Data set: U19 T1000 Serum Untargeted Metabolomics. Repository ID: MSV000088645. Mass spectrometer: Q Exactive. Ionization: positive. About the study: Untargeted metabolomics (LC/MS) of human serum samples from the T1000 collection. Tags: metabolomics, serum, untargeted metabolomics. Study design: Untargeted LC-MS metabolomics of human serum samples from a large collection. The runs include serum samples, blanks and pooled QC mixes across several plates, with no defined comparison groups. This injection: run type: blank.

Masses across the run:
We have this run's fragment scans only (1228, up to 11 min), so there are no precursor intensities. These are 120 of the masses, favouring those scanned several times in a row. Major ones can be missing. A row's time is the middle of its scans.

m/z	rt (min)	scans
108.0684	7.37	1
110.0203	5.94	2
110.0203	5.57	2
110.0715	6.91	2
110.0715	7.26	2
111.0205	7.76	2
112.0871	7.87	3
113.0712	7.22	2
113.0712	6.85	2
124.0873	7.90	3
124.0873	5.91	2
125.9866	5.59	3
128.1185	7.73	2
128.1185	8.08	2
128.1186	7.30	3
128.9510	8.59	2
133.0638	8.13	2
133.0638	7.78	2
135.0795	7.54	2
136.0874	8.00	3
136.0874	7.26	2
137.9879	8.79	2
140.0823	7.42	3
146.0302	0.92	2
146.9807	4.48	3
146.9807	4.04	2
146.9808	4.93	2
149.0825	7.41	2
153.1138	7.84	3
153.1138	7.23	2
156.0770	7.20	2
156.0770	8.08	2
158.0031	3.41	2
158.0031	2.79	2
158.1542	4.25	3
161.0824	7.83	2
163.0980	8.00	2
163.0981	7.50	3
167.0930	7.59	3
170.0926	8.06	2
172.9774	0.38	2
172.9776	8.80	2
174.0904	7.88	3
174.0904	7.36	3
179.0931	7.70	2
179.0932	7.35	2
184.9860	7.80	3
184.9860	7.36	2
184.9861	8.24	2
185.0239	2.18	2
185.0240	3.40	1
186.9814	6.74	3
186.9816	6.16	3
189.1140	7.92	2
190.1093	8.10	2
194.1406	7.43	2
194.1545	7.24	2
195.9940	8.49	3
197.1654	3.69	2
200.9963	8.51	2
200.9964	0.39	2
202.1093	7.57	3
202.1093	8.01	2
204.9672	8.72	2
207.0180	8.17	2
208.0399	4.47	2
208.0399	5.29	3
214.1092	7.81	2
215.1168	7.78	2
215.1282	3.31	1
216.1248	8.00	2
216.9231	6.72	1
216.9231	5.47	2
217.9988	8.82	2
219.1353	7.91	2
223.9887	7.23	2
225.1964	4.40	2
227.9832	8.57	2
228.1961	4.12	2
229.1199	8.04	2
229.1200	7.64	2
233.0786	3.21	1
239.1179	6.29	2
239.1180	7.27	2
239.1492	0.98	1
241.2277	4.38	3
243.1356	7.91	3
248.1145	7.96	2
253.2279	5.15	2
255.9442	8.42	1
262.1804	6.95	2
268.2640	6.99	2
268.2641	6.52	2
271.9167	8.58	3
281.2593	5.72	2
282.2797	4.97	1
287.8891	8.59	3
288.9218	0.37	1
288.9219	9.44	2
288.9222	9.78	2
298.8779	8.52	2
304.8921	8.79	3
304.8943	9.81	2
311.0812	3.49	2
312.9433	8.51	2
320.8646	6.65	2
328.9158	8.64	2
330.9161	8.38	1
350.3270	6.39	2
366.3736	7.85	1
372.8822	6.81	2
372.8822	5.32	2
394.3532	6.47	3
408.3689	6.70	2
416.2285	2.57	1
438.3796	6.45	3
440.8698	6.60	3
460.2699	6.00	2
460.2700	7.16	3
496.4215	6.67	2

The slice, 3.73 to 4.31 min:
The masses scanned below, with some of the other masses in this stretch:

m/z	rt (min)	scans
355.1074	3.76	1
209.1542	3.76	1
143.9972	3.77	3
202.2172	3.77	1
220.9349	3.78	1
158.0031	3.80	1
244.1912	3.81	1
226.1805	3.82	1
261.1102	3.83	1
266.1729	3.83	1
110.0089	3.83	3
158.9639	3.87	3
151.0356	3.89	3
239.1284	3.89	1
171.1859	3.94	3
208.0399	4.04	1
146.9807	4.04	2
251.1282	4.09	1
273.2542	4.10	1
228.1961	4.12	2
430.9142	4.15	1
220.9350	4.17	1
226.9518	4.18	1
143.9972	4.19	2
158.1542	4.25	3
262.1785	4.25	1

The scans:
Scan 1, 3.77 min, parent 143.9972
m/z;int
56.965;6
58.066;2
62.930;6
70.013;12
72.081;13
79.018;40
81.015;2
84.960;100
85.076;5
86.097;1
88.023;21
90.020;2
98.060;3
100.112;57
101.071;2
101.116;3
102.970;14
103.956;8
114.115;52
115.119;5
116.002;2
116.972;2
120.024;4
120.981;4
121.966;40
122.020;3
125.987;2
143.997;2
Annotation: By mass alone: 79.018 C5H3O+. Formula: undetermined. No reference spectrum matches.

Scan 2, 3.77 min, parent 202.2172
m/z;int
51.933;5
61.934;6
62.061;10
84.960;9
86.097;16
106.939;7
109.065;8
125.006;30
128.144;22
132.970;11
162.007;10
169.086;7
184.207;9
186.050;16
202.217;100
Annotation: C12H28NO+; most likely C12H27NO as [M+H]+. No structure assigned.

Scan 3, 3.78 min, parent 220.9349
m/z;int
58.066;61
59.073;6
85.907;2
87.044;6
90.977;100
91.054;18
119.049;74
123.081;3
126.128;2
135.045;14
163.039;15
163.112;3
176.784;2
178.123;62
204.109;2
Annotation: Formula: undetermined. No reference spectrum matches.

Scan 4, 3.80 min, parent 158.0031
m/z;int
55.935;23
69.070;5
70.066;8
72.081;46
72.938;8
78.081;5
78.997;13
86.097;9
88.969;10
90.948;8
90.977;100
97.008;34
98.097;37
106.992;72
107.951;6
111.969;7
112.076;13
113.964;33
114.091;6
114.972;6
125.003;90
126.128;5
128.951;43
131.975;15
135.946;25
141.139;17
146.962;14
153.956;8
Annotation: Formula: undetermined. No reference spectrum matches.

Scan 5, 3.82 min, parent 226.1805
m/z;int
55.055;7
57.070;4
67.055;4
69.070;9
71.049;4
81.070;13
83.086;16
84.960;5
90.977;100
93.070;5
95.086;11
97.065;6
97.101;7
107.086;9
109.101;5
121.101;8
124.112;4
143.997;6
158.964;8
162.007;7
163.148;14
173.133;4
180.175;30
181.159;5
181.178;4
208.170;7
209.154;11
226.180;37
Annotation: Ion formula probably C13H24NO2+.

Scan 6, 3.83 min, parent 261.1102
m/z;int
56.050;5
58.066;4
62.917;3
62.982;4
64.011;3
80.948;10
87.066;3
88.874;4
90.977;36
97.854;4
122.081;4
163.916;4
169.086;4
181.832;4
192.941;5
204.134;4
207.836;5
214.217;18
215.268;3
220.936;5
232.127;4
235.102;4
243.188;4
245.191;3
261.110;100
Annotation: The ion is C13H18NaO4+. Another ion of the same compound would help confirm this.

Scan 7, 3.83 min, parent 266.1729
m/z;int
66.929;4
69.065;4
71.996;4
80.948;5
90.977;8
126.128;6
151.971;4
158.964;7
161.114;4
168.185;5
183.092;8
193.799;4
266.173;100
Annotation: The ion is C13H25NNaO3+. Another ion of the same compound would help confirm this.

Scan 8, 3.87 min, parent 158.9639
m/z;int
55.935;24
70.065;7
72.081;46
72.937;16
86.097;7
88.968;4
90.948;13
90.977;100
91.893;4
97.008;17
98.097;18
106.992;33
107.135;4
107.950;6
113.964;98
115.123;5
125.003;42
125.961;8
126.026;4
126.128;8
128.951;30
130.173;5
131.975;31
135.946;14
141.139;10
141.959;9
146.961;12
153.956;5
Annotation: Likely salt cluster ion. A better scan would help confirm this.

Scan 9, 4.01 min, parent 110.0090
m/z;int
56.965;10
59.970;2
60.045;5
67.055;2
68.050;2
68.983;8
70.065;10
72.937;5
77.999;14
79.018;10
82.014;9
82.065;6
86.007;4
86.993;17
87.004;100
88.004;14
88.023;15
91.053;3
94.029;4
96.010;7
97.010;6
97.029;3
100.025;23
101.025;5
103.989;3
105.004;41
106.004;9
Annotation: Probably not a sample metabolite as such: magnesium adduct ion, MgC3H4NO2+.

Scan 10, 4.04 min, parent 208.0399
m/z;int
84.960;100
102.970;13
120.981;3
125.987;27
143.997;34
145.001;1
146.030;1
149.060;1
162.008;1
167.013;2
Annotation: Probably not a sample metabolite as such: calcium adduct ion, CaC7H10N3O2+.

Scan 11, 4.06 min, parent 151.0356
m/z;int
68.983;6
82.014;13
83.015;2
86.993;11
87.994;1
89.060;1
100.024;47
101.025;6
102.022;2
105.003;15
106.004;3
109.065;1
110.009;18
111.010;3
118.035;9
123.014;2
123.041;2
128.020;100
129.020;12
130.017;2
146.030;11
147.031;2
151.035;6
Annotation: Probably not a sample metabolite as such: magnesium adduct ion, MgC5H7N2O2+.

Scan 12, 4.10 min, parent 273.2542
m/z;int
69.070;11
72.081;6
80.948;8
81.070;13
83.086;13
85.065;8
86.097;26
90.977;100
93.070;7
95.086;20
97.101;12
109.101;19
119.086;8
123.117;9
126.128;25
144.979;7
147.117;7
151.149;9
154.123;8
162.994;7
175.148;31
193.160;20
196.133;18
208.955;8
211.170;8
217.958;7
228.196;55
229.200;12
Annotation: Losses from the precursor: C2H7N to 228.196. By mass alone: 151.149 C11H19+, 126.128 C8H16N+, 123.117 C9H15+, 109.101 C8H13+, 97.101 C7H13+, 95.086 C7H11+, 86.097 C5H12N+, 85.065 C5H9O+, 83.086 C6H11+, 81.070 C6H9+, 72.081 C4H10N+, 69.070 C5H9+. Formula: undetermined. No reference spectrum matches.

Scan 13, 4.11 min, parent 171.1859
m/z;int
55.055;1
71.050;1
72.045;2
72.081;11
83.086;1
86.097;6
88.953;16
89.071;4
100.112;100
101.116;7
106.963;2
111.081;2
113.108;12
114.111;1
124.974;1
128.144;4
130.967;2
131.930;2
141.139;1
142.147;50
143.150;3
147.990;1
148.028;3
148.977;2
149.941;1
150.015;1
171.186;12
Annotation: C10H23N2+; most likely C10H22N2 as [M+H]+. No structure assigned.
Peaks:
- 72.081 C4H10N+ (loss of C6H13N)
- 86.097 C5H12N+ (loss of C5H11N)
- 100.112 C6H14N+ (loss of C4H9N)
- 113.108 C6H13N2+ (loss of C4H10)
- 128.144 C8H18N+ (loss of C2H5N)
- 171.186 precursor
Possible structures for C10H22N2 [M+H]+ (probability):
- 17% N,N,N',N'-tetraethylethene-1,2-diamine, CCN(C=CN(CC)CC)CC
- 83% none of these

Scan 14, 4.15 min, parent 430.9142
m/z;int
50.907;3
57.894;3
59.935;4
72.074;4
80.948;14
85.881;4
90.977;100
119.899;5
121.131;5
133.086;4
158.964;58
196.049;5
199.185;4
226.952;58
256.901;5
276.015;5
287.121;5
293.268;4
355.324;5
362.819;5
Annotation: Likely salt cluster ion.

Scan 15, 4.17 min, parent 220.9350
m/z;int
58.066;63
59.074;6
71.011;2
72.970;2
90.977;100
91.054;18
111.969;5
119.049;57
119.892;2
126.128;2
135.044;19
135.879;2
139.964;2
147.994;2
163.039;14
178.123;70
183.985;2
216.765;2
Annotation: Likely inorganic or metal-containing ion. A better scan would help confirm this.

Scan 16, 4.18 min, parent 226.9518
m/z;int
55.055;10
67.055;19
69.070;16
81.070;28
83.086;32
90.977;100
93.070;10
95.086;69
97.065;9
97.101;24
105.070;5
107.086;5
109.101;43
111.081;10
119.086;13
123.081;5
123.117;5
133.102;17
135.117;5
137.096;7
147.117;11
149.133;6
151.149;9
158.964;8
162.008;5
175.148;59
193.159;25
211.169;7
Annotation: Likely salt cluster ion.

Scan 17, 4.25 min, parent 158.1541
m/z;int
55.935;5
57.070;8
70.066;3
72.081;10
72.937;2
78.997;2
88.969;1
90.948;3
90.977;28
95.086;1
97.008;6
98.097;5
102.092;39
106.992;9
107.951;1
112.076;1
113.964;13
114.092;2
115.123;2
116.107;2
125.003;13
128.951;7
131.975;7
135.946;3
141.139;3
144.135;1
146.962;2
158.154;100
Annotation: The ion is C9H20NO+.

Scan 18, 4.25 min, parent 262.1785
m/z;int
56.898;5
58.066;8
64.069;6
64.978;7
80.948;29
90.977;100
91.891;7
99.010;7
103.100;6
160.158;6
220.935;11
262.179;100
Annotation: Likely inorganic or metal-containing ion.

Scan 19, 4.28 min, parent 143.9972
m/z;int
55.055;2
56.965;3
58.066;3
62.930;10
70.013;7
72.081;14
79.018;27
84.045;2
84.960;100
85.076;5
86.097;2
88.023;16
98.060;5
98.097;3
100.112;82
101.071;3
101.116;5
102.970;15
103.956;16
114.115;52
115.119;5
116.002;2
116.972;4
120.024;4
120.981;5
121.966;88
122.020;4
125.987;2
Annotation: By mass alone: 79.018 C5H3O+. Formula: undetermined. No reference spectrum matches.

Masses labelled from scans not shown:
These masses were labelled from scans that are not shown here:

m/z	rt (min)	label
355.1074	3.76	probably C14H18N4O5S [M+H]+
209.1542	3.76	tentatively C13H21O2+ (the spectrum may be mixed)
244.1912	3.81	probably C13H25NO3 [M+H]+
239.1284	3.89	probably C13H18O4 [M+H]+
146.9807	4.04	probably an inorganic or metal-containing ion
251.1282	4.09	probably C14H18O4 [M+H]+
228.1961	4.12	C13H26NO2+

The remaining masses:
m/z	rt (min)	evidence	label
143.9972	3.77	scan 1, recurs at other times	unlabelled (perhaps background, or a peak's tail)
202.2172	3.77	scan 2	probably C12H27NO [M+H]+
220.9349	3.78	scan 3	unlabelled
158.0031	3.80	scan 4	unlabelled
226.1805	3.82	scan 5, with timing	probably [M+H-H2O]+ of the molecule that gives 244.1912 (C13H25NO3)
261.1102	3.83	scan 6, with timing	probably [M+Na]+ of the molecule that gives 239.1284 (C13H18O4)
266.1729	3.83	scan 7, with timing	probably [M+Na]+ of the molecule that gives 244.1912 (C13H25NO3)
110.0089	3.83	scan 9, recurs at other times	probably a magnesium adduct ion (perhaps background, or a peak's tail)
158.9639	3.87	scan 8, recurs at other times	probably a salt cluster ion (perhaps background, or a peak's tail)
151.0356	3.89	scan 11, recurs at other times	probably a magnesium adduct ion (perhaps background, or a peak's tail)
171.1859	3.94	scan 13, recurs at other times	probably C10H22N2 [M+H]+ (perhaps background, or a peak's tail)
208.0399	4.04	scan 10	probably a calcium adduct ion
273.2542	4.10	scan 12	unlabelled
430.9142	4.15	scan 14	probably a salt cluster ion
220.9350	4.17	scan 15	probably an inorganic or metal-containing ion
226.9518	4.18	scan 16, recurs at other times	probably a salt cluster ion (perhaps background, or a peak's tail)
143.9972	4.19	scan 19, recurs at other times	unlabelled (perhaps background, or a peak's tail)
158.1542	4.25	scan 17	probably C9H20NO+
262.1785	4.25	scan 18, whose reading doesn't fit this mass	unlabelled

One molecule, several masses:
- At 3.81 min, 3 masses probably come from one molecule, C13H25NO3: 244.1912 [M+H]+, 266.1729 [M+Na]+ and 226.1805 [M+H-H2O]+.
- At 3.89 min, 2 masses probably come from one molecule, C13H18O4: 239.1284 [M+H]+ and 261.1102 [M+Na]+.